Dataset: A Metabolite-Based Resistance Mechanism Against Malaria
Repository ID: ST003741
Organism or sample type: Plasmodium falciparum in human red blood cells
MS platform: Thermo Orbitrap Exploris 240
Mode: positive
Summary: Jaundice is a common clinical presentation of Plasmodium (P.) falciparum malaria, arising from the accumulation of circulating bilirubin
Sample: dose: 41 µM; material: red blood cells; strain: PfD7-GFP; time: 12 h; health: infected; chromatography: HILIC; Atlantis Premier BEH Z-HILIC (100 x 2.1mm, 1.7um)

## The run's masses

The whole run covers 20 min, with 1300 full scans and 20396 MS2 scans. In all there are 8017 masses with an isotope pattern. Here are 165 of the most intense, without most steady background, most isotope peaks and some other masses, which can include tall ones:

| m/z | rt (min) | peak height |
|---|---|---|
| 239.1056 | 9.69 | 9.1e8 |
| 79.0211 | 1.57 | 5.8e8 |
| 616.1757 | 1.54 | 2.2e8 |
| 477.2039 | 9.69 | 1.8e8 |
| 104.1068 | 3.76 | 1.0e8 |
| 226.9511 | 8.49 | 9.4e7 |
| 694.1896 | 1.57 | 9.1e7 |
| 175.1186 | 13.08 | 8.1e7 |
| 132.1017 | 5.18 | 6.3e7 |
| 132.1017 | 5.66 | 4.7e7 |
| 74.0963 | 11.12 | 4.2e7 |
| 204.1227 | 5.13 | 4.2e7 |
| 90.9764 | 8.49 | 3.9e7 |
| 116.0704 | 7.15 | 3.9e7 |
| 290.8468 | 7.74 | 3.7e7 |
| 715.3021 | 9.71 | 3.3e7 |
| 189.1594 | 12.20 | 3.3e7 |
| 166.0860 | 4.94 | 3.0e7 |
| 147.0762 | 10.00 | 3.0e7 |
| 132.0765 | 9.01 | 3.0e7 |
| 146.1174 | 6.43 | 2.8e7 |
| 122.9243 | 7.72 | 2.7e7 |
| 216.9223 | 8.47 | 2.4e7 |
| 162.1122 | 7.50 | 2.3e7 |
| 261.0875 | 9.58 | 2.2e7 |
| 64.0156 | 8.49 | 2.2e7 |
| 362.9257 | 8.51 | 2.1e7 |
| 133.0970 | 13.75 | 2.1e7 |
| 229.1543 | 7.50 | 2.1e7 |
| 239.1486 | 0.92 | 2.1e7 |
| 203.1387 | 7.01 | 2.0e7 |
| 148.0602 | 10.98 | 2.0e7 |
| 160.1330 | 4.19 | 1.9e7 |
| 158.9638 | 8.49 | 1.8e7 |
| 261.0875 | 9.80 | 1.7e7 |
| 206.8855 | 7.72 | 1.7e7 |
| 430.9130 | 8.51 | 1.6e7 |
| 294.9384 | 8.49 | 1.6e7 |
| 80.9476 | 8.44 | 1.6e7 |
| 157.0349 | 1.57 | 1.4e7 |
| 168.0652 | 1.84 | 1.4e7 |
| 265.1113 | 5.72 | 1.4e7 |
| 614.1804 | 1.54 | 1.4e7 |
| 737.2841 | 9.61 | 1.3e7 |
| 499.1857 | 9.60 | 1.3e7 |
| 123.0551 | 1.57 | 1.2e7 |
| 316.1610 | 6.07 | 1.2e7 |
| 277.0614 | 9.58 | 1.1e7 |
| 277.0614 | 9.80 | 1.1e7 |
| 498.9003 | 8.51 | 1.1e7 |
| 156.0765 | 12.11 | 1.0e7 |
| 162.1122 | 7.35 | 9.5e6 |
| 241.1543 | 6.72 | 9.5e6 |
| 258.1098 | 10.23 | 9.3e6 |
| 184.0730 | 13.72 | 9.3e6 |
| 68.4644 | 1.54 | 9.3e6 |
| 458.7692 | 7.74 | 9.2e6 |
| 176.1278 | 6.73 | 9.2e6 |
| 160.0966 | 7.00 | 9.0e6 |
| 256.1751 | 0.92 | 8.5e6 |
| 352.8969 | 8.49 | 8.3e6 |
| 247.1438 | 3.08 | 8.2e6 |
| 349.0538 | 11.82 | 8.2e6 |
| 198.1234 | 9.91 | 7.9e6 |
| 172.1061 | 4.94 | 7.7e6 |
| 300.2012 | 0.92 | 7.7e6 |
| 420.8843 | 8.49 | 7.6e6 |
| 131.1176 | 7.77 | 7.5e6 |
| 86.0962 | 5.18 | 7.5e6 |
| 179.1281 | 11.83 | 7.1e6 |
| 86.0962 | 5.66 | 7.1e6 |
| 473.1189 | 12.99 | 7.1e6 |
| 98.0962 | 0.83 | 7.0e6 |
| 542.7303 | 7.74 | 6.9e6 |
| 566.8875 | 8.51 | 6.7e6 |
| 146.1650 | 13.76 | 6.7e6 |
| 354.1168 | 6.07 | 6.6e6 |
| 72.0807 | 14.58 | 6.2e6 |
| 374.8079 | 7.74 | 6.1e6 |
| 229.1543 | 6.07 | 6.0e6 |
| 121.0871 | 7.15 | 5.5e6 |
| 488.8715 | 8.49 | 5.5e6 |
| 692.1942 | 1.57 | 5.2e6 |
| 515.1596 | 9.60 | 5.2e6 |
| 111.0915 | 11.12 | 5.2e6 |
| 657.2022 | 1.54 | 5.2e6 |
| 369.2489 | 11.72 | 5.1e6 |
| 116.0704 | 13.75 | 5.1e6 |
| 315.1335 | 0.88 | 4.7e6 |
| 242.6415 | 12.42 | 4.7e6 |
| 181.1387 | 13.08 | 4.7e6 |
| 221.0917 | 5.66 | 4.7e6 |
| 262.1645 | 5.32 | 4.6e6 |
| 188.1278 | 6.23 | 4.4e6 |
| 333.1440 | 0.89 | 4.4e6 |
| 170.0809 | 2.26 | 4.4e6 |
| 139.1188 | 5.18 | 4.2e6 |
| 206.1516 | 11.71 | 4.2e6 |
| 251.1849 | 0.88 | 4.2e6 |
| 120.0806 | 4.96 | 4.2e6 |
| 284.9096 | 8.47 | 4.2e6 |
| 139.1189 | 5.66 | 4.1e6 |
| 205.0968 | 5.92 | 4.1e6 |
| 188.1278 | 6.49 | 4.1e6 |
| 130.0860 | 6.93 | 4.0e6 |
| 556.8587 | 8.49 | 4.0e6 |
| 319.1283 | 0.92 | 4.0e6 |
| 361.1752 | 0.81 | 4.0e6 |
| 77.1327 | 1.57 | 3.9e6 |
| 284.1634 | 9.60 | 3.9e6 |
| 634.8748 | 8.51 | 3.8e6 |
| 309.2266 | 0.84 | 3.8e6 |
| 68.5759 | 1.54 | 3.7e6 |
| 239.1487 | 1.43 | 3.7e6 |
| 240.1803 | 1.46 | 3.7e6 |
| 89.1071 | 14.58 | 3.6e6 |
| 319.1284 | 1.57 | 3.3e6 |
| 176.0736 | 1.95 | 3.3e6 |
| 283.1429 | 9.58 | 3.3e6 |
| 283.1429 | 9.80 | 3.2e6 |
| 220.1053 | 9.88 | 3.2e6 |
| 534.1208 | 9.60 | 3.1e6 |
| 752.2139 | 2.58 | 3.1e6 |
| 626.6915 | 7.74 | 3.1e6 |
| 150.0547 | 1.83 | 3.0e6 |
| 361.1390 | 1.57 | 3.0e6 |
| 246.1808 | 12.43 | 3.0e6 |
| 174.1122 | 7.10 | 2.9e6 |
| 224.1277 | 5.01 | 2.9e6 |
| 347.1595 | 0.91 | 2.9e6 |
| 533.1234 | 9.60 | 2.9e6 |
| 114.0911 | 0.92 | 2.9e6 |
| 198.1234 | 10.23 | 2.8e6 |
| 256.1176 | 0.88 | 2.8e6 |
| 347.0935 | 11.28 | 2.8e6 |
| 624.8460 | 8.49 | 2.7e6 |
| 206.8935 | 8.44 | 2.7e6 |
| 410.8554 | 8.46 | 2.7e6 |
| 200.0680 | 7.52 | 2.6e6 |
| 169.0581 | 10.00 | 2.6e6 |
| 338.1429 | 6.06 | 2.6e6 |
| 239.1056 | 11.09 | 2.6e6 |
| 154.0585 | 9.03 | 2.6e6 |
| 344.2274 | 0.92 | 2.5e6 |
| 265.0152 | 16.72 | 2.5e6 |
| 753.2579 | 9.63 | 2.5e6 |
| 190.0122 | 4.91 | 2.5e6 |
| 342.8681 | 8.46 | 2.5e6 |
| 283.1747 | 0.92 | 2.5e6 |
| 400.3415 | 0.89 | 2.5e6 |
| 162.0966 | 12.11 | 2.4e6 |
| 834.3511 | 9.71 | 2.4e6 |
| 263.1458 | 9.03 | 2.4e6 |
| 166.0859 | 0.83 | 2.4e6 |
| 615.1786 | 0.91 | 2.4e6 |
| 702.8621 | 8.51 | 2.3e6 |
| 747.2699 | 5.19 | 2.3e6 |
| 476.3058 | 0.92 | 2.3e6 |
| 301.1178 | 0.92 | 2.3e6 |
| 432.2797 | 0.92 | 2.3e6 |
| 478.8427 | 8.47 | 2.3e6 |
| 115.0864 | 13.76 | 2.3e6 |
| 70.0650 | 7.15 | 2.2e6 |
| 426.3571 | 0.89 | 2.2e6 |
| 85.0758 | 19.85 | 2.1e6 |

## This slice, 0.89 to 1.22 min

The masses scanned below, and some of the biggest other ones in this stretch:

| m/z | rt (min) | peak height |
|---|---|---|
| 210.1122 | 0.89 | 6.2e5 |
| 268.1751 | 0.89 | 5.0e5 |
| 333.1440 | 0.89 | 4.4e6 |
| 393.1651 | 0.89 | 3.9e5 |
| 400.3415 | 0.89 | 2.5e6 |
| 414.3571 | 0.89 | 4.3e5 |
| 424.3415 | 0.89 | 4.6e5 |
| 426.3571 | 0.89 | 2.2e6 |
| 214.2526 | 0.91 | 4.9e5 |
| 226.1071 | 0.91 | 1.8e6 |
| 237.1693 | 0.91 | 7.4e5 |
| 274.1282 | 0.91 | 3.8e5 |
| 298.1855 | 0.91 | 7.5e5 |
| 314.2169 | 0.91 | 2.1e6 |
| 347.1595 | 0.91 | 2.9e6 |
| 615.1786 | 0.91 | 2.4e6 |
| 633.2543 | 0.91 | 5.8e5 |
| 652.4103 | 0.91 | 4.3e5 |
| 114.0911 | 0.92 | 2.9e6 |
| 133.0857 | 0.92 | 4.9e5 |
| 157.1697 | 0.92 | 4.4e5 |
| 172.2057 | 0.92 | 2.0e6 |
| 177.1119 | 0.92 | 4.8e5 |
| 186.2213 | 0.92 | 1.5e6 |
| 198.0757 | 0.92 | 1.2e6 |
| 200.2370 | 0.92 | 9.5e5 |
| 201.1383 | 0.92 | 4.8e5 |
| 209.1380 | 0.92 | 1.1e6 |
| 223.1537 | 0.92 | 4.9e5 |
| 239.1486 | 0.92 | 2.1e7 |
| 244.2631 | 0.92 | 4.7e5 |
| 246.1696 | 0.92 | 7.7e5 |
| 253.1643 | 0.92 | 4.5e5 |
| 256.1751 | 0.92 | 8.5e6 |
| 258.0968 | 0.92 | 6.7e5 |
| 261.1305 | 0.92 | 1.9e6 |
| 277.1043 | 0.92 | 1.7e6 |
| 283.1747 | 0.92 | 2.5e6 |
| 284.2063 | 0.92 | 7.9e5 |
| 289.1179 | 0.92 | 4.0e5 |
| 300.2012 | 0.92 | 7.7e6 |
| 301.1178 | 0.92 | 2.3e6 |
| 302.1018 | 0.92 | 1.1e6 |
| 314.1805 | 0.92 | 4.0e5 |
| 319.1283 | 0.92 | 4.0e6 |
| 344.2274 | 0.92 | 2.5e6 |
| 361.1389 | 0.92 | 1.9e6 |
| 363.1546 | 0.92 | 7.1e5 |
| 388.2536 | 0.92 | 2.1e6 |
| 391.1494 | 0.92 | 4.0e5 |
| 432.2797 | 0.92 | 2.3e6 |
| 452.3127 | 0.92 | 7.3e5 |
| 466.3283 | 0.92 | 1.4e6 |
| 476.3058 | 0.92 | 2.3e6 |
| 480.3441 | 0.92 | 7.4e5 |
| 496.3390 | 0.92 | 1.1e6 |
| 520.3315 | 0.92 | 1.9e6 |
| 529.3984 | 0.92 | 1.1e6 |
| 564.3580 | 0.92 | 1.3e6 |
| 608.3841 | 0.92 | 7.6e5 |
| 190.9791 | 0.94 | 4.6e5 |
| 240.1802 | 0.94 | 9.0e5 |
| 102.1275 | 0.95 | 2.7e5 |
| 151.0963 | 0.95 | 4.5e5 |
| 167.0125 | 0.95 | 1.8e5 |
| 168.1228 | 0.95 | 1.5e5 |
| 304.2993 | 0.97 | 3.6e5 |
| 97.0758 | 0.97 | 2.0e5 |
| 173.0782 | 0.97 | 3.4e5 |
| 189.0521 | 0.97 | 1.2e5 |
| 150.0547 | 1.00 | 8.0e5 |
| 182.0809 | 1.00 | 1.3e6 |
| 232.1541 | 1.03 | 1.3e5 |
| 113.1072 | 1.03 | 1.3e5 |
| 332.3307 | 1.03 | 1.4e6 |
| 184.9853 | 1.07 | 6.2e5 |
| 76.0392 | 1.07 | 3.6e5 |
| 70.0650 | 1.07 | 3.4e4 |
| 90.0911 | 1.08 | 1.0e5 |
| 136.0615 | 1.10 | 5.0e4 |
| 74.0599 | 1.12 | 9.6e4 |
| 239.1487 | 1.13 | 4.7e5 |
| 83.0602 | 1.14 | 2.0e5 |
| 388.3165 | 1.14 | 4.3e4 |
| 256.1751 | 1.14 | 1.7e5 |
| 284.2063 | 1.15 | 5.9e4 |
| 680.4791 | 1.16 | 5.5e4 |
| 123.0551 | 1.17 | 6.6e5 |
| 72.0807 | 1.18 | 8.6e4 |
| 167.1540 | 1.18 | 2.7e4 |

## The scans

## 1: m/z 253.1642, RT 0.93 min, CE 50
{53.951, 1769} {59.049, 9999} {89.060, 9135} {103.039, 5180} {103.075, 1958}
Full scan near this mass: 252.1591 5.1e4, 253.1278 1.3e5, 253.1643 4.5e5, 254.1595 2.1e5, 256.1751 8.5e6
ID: Likely formula C11H24O6 ([M+H]+, ion C11H25O6+). (p = 0.99). Class: Organooxygen compounds.
Peak assignments: 103.075: C5H11O2+; 103.039: C4H7O3+; 89.060: C4H9O2+; 59.049: C3H7O+
Ranked candidates for C11H24O6 [M+H]+: 2,5,8,11,14-Pentaoxahexadecan-16-ol, COCCOCCOCCOCCOCCO, p=21%; none of these, p=79%

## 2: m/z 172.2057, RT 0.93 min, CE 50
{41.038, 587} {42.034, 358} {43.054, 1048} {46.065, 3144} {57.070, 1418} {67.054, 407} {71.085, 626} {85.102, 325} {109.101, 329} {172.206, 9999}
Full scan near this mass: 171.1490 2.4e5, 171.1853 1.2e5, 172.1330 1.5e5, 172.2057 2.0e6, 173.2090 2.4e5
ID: Likely formula C11H25N ([M+H]+, ion C11H26N+). (p = 0.95). Class: Organonitrogen compounds.
Peak assignments: 172.206: C11H26N+ (precursor); 85.102: C6H13+ (loss of C5H13N); 71.085: C5H11+; 57.070: C4H9+; 46.065: C2H8N+; 43.054: C3H7+; 41.038: C3H5+
Ranked candidates for C11H25N [M+H]+: N,N-dimethylnonan-1-amine, CCCCCCCCCN(C)C, p=46%; none of these, p=54%

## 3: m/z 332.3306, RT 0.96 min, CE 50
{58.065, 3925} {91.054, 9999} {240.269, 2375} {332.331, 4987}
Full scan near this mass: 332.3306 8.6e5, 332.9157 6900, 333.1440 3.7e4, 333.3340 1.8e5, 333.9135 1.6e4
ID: [M]+ of C23H42N: Benzyl-dimethyl-tetradecylammonium, CCCCCCCCCCCCCC[N+](C)(C)Cc1ccccc1, or an isomer much like it. (p = 0.96).
Peak assignments: 332.331: C23H42N+ (precursor); 240.269: C16H34N+ (loss of C7H8); 91.054: C7H7+; 58.065: C3H8N+

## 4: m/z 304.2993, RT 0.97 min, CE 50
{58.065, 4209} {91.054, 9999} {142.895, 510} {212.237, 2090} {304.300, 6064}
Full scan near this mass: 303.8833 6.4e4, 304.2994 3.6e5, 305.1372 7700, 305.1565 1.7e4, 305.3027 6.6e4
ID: [M]+ of C21H38N: Benzododecinium, CCCCCCCCCCCC[N+](C)(C)Cc1ccccc1, or an isomer much like it. (p = 0.97).
Peak assignments: 304.300: C21H38N+ (precursor); 212.237: C14H30N+ (loss of C7H8); 91.054: C7H7+; 58.065: C3H8N+

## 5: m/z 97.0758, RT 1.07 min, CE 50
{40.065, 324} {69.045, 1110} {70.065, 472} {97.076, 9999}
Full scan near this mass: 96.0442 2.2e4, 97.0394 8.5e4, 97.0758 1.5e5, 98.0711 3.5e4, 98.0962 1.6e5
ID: Likely formula C5H8N2 ([M+H]+, ion C5H9N2+). (p = 0.73).
Peak assignments: 97.076: C5H9N2+ (precursor); 70.065: C4H8N+ (loss of HCN); 69.045: C3H5N2+ (loss of C2H4)
Ranked candidates for C5H8N2 [M+H]+: 1-(2H-azirin-3-yl)azetidine, C1CN(C2=NC2)C1, p=7%; 2-(ethylamino)prop-2-enenitrile, C=C(C#N)NCC, p=4%; 1,2-diazabicyclo[2.2.1]hept-2-ene, C1=NN2CCC1C2, p=3%; none of these, p=86%

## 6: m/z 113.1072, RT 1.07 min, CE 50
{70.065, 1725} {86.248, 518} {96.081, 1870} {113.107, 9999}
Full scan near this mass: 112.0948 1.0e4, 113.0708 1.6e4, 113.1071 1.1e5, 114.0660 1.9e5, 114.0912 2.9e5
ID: Composition C6H13N2+; not identified further. (p = 1.00).
Peak assignments: 113.107: C6H13N2+ (precursor); 96.081: C6H10N+ (loss of NH3); 70.065: C4H8N+ (loss of C2H5N)
Ranked candidates for C6H12N2 [M+H]+: 2,4,5-trimethyl-2,3-dihydro-1H-imidazole, CC1=C(C)NC(C)N1, p=6%; 5,6-dimethyl-1,2,3,6-tetrahydropyrazine, CC1=NCCNC1C, p=6%; 1,2,3,6,7,8-hexahydro-1,4-diazocine, C1=NCCNCCC1, p=6%; 1-[(2R)-pyrrolidin-2-yl]ethanimine, CC(=N)C1CCCN1, p=3%; none of these, p=79%

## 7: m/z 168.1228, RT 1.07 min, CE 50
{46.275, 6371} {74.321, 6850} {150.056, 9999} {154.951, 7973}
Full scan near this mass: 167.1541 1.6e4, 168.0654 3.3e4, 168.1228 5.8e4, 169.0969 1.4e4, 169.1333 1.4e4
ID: Best ion formula, uncertain: C6H18NO4+. A better scan would help confirm this. Much of the strong signal is not assigned to this ion. The spectrum may be mixed.

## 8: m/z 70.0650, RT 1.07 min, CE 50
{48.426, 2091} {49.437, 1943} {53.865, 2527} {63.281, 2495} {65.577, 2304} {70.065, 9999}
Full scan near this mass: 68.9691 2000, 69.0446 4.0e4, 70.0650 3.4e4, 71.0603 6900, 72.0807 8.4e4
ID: Composition C4H8N+; not identified further. May be an in-source fragment. Much of the strong signal is not assigned to this ion.

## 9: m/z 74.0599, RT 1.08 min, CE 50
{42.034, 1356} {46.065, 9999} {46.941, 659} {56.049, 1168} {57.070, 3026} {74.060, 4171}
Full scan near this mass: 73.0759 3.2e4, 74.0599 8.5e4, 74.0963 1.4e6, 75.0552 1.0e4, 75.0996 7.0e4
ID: Likely formula C3H7NO ([M+H]+, ion C3H8NO+). (p = 0.97) The spectrum may be mixed.
Peak assignments: 74.060: C3H8NO+ (precursor); 56.049: C3H6N+ (loss of H2O); 46.065: C2H8N+ (loss of CO); 42.034: C2H4N+ (loss of CH4O)
Ranked candidates for C3H7NO [M+H]+: Dimethylformamide, CN(C)C=O, p=49%; N-Methylacetamide, CNC(C)=O, p=11%; none of these, p=40%

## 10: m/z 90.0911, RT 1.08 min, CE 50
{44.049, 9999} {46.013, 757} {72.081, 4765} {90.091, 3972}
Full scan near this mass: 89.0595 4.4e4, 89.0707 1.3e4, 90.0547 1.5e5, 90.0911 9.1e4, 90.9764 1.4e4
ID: Likely formula C4H11NO ([M+H]+, ion C4H12NO+). (p = 0.86) Class: Organonitrogen compounds. The spectrum may be mixed.
Peak assignments: 90.091: C4H12NO+ (precursor); 72.081: C4H10N+ (loss of H2O); 44.049: C2H6N+ (loss of C2H6O)
Ranked candidates for C4H11NO [M+H]+: Dimethylethanolamine, CN(C)CCO, p=43%; 2-(ethylamino)ethanol, CCNCCO, p=6%; none of these, p=51%

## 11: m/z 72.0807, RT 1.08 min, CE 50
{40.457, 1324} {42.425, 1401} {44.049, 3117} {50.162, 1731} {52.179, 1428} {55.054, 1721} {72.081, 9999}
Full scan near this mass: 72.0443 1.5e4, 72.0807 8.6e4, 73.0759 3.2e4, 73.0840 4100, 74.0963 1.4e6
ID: Likely formula C4H9N ([M+H]+, ion C4H10N+).

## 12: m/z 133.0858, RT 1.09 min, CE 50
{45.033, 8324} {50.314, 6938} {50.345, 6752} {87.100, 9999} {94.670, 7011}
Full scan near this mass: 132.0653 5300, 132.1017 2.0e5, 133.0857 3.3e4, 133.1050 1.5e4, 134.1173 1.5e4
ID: Composition C6H13O3+; not identified further. May be an in-source fragment. Much of the strong signal is not assigned to this ion.

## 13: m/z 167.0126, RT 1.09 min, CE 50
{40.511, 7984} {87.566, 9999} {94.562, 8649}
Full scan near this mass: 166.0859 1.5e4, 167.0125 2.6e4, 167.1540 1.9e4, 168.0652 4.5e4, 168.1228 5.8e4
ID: Probably not a sample metabolite as such: calcium adduct ion, CaC5H7N2O2+. A better scan would help confirm this. (p = 0.85) The spectrum may be mixed.

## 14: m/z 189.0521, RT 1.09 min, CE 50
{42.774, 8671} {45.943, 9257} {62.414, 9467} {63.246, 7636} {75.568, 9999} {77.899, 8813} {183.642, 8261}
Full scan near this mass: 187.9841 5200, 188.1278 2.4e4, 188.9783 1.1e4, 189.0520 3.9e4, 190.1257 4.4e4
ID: Appears at about the same time as scan 7, and the two masses fit one molecule, C6H14O4, as [M+NH4]+ there and [M+K]+ here. So this ion is probably C6H14KO4+.

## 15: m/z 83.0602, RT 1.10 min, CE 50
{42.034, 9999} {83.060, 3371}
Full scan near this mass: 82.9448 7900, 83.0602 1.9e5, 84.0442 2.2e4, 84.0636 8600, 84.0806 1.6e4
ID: Composition C4H7N2+; not identified further. A better scan would help confirm this. (p = 0.97).
Peak assignments: 83.060: C4H7N2+ (precursor); 42.034: C2H4N+ (loss of C2H3N)

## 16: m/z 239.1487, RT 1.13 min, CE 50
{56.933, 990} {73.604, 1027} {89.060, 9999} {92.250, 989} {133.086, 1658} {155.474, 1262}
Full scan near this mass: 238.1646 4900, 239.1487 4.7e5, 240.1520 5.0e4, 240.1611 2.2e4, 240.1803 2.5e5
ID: Tentatively pentaethylene glycol, OCCOCCOCCOCCOCCO (C10H22O6, [M+H]+). (p = 0.68).
Peak assignments: 133.086: C6H13O3+; 89.060: C4H9O2+
Ranked candidates for C10H22O6 [M+H]+: pentaethylene glycol, OCCOCCOCCOCCOCCO, p=68%; none of these, p=32%

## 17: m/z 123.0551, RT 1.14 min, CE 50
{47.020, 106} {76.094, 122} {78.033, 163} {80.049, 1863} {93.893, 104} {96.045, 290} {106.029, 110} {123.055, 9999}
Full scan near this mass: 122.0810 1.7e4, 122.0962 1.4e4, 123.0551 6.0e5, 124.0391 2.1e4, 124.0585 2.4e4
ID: [M+H]+ of C6H6N2O; probably Nicotinamide, NC(=O)c1cccnc1 or a near isomer. (p = 0.71).
Peak assignments: 123.055: C6H7N2O+ (precursor); 106.029: C6H4NO+ (loss of NH3); 96.045: C5H6NO+ (loss of HCN); 80.049: C5H6N+ (loss of HNCO); 78.033: C5H4N+ (loss of CH3NO)
Ranked candidates for C6H6N2O [M+H]+: Nicotinamide, NC(=O)c1cccnc1, p=44%; none of these, p=56%

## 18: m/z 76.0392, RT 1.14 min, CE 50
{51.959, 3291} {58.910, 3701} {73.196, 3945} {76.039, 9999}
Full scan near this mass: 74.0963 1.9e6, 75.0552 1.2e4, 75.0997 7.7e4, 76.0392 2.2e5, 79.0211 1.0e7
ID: Best ion formula, uncertain: C2H6NO2+. A better scan would help confirm this. Much of the strong signal is not assigned to this ion.

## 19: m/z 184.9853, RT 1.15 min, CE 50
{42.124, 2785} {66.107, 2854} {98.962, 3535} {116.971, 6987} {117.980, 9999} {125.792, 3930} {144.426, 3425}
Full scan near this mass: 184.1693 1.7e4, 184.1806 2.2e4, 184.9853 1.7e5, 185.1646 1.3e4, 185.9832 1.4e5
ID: Reads as inorganic or metal-containing ion. A better scan would help confirm this. (p = 0.78)

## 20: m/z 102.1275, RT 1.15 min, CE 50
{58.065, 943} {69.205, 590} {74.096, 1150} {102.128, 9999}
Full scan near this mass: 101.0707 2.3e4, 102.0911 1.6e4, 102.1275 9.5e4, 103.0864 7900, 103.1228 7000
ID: Likely formula C6H15N ([M+H]+, ion C6H16N+). (p = 0.91).
Peak assignments: 102.128: C6H16N+ (precursor); 74.096: C4H12N+ (loss of C2H4); 58.065: C3H8N+ (loss of C3H8)
Ranked candidates for C6H15N [M+H]+: Triethylamine, CCN(CC)CC, p=45%; none of these, p=55%

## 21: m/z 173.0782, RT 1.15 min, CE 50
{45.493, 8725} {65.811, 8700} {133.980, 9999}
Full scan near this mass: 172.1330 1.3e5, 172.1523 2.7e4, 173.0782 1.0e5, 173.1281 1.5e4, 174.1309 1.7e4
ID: Appears at about the same time as scan 7, and the two masses fit one molecule, C6H14O4, as [M+NH4]+ there and [M+Na]+ here. That would make the ion C6H14NaO4+.

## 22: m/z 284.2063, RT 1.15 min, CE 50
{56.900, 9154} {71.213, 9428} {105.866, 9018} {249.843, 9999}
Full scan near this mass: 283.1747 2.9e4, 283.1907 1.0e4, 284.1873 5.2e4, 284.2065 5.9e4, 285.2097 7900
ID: Best ion formula, uncertain: C12H30NO6+. A better scan would help confirm this. Much of the strong signal is not assigned to this ion. The spectrum may be mixed.

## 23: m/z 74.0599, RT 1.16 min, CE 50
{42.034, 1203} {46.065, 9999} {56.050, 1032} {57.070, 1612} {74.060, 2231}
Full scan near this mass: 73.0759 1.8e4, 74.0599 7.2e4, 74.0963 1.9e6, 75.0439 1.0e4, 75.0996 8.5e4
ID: Likely formula C3H7NO ([M+H]+, ion C3H8NO+). (p = 0.98) The spectrum may be mixed.
Peak assignments: 74.060: C3H8NO+ (precursor); 56.050: C3H6N+ (loss of H2O); 46.065: C2H8N+ (loss of CO); 42.034: C2H4N+ (loss of CH4O)
Ranked candidates for C3H7NO [M+H]+: Dimethylformamide, CN(C)C=O, p=49%; N-Methylacetamide, CNC(C)=O, p=11%; none of these, p=40%

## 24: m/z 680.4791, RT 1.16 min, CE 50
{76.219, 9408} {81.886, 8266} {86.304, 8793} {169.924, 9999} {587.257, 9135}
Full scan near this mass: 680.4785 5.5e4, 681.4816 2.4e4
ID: Best ion formula, uncertain: C42H67NO4P+. This ion alone may not settle the call. Much of the strong signal is not assigned to this ion.

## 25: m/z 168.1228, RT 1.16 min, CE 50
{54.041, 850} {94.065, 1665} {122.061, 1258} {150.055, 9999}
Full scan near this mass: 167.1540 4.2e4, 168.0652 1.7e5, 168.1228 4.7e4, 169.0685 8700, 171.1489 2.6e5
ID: Best ion formula, uncertain: C6H18NO4+. Much of the strong signal is not assigned to this ion. The spectrum may be mixed.

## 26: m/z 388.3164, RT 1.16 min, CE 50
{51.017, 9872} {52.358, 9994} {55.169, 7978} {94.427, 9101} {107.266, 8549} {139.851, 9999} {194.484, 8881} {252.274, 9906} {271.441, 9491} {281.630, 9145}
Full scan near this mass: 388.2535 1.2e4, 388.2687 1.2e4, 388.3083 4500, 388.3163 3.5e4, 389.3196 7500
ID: Best ion formula, uncertain: C20H42N3O4+. This ion alone may not settle the call. Much of the strong signal is not assigned to this ion. The spectrum may be mixed.

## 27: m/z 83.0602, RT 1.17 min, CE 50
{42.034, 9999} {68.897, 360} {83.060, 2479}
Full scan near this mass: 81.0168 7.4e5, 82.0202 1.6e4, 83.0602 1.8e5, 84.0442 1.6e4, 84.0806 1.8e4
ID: Composition C4H7N2+; not identified further. A better scan would help confirm this. (p = 0.97).
Peak assignments: 83.060: C4H7N2+ (precursor); 42.034: C2H4N+ (loss of C2H3N)

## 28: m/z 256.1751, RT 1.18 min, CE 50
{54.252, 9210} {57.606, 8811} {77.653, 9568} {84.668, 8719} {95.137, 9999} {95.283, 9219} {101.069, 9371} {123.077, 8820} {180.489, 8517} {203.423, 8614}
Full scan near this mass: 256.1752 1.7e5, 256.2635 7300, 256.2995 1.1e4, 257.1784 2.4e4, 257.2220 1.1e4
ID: Composition C10H26NO6+; not identified further. A better scan would help confirm this. Much of the strong signal is not assigned to this ion.

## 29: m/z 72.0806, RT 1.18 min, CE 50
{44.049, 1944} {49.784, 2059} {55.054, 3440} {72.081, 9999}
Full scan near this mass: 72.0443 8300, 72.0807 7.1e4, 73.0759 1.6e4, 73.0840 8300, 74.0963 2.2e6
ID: Likely formula C4H9N ([M+H]+, ion C4H10N+). (p = 0.88).
Peak assignments: 72.081: C4H10N+ (precursor); 55.054: C4H7+ (loss of NH3); 44.049: C2H6N+ (loss of C2H4)
Ranked candidates for C4H9N [M+H]+: Pyrrolidine, C1CCNC1, p=18%; butan-1-imine, CCCC=N, p=3%; none of these, p=79%

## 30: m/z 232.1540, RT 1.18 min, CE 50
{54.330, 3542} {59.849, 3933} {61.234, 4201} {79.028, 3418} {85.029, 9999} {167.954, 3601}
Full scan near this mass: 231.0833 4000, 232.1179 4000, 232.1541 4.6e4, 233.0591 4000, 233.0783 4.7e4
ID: Composition C11H22NO4+; not identified further. Much of the strong signal is not assigned to this ion.

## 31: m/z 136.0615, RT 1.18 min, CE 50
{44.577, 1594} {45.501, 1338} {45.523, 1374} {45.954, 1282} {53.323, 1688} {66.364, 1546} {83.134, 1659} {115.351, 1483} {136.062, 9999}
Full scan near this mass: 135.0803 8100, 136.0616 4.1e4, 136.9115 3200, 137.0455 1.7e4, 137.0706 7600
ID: Composition C5H6N5+; not identified further. A better scan would help confirm this. Much of the strong signal is not assigned to this ion.

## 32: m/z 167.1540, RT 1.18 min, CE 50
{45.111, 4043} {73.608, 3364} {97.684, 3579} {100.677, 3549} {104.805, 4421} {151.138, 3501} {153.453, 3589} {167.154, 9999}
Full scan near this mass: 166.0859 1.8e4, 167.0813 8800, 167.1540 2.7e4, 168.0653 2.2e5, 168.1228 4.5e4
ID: Best ion formula, uncertain: C10H19N2+. A better scan would help confirm this. Much of the strong signal is not assigned to this ion.

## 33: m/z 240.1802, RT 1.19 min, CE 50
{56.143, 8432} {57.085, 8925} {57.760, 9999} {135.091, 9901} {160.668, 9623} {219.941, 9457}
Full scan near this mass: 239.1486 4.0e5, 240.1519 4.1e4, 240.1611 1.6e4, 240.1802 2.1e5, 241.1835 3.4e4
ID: Composition C10H26NO5+; not identified further. A better scan would help confirm this. Much of the strong signal is not assigned to this ion.

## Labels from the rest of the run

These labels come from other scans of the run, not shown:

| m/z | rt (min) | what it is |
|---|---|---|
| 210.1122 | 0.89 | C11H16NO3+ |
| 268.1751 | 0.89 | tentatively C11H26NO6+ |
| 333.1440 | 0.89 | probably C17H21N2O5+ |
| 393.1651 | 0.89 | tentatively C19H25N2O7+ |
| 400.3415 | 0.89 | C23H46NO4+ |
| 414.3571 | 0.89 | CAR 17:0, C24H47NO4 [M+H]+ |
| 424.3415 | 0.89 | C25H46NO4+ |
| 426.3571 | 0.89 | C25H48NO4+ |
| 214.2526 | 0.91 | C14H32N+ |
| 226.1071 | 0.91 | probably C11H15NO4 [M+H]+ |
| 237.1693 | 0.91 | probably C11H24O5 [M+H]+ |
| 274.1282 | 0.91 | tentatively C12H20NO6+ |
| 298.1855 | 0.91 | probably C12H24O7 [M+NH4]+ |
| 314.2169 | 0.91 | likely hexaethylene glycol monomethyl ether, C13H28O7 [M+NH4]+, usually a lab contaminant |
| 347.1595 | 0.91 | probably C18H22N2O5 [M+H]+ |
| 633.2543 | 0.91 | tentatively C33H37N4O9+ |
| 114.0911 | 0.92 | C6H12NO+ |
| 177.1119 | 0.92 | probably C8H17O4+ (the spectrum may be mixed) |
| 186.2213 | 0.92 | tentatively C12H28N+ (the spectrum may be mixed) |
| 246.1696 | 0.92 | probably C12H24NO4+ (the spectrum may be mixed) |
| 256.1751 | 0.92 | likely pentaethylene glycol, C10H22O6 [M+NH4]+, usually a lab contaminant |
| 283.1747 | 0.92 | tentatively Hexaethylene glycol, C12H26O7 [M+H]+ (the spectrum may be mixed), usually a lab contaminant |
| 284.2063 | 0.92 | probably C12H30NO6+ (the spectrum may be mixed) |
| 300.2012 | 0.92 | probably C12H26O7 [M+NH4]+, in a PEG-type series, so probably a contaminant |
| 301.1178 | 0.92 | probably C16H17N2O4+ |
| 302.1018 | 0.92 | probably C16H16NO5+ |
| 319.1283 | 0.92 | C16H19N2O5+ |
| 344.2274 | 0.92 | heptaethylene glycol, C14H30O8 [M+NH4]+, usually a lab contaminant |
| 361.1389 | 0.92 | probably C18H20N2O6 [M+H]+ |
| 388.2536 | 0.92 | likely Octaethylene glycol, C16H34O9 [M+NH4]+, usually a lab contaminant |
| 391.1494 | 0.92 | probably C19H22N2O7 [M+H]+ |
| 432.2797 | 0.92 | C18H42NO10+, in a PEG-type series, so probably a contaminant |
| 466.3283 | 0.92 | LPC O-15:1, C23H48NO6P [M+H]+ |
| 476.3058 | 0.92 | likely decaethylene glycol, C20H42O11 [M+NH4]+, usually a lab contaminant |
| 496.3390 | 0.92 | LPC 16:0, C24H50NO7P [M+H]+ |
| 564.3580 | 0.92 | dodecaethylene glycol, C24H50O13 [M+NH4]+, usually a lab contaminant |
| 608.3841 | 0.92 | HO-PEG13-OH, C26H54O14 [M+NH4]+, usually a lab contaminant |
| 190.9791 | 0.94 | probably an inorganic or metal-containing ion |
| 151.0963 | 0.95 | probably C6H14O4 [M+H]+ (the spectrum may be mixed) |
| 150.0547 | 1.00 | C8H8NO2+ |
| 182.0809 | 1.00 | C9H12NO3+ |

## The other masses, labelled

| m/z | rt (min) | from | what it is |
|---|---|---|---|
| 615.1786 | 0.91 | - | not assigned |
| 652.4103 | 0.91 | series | likely a PEG-type polymer or detergent, in a series 44.026 Da apart in neutral mass |
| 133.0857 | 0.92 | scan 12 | probably C6H13O3+ (the spectrum may be mixed) |
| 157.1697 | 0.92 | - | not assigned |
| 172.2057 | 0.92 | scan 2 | probably C11H25N [M+H]+ |
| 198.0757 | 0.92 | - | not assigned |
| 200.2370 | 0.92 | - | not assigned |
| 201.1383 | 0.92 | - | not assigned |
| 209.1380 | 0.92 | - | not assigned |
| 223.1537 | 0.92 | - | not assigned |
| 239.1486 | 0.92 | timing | probably [M+H]+ of the molecule that gives 256.1751 (likely pentaethylene glycol), usually a lab contaminant |
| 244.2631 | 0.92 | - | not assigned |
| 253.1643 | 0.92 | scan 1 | probably C11H24O6 [M+H]+ |
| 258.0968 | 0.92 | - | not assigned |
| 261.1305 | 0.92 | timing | probably [M+Na]+ of the molecule that gives 256.1751 (likely pentaethylene glycol), usually a lab contaminant |
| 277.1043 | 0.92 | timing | probably [M+K]+ of the molecule that gives 256.1751 (likely pentaethylene glycol), usually a lab contaminant |
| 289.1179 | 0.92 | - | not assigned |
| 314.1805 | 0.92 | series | likely a PEG-type polymer or detergent, in a series 44.026 Da apart in neutral mass |
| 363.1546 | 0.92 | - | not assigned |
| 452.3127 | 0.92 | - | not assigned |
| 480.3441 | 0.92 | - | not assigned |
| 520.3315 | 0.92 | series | likely a PEG-type polymer or detergent, in a series 44.026 Da apart in neutral mass |
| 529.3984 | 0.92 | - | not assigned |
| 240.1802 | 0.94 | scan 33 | probably C10H26NO5+ (the spectrum may be mixed) |
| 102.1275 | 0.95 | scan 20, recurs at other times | probably C6H15N [M+H]+ (perhaps background, or a peak's tail) |
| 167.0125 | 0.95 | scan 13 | probably a calcium adduct ion |
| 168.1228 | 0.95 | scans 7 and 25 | tentatively C6H18NO4+ (the spectrum may be mixed), in a PEG-type series, so probably a contaminant |
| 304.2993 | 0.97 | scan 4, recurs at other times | Benzododecinium or an isomer, C21H38N [M]+, usually a lab contaminant (perhaps background, or a peak's tail) |
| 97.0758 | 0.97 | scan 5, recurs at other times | probably C5H8N2 [M+H]+ (perhaps background, or a peak's tail) |
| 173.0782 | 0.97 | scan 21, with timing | probably [M+Na]+ of the molecule that gives 151.0963 (C6H14O4) |
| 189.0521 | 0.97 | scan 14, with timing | probably [M+K]+ of the molecule that gives 151.0963 (C6H14O4) |
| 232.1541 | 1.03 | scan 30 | probably C11H22NO4+ (the spectrum may be mixed) |
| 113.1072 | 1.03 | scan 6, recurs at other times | C6H13N2+ (perhaps background, or a peak's tail) |
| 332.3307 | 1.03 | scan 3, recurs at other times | Benzyl-dimethyl-tetradecylammonium or an isomer, C23H42N [M]+, usually a lab contaminant (perhaps background, or a peak's tail) |
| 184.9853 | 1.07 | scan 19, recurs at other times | probably an inorganic or metal-containing ion (perhaps background, or a peak's tail) |
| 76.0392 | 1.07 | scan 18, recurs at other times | tentatively C2H6NO2+ (the spectrum may be mixed) (perhaps background, or a peak's tail) |
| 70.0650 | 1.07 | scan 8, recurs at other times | probably C4H8N+ (the spectrum may be mixed) (perhaps background, or a peak's tail) |
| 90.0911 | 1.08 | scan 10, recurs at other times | probably C4H11NO [M+H]+ (the spectrum may be mixed) (perhaps background, or a peak's tail) |
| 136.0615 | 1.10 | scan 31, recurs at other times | probably C5H6N5+ (the spectrum may be mixed) (perhaps background, or a peak's tail) |
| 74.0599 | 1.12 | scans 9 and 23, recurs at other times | probably C3H7NO [M+H]+ (the spectrum may be mixed) (perhaps background, or a peak's tail) |
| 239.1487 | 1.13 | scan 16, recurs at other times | tentatively pentaethylene glycol, C10H22O6 [M+H]+, usually a lab contaminant (perhaps background, or a peak's tail) |
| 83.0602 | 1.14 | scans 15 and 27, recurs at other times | probably C4H7N2+ (perhaps background, or a peak's tail) |
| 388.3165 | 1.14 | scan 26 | tentatively C20H42N3O4+ (the spectrum may be mixed) |
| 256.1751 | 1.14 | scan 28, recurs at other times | probably C10H26NO6+ (the spectrum may be mixed) (perhaps background, or a peak's tail) |
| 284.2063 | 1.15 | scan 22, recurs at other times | tentatively C12H30NO6+ (the spectrum may be mixed) (perhaps background, or a peak's tail) |
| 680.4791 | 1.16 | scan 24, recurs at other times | tentatively C42H67NO4P+ (the spectrum may be mixed) (perhaps background, or a peak's tail) |
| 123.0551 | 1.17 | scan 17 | likely Nicotinamide or an isomer, C6H6N2O [M+H]+ |
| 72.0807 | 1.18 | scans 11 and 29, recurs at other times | probably C4H9N [M+H]+ (perhaps background, or a peak's tail) |
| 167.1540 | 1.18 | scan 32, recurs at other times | tentatively C10H19N2+ (the spectrum may be mixed) (perhaps background, or a peak's tail) |

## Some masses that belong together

- At 0.92 min, 4 masses probably come from one molecule, likely pentaethylene glycol (C10H22O6), usually a lab contaminant: 256.1751 [M+NH4]+, 239.1486 [M+H]+, 261.1305 [M+Na]+ and 277.1043 [M+K]+.
- At 0.95 min, 3 masses probably come from one molecule, C6H14O4: 151.0963 [M+H]+, 173.0782 [M+Na]+ and 189.0521 [M+K]+.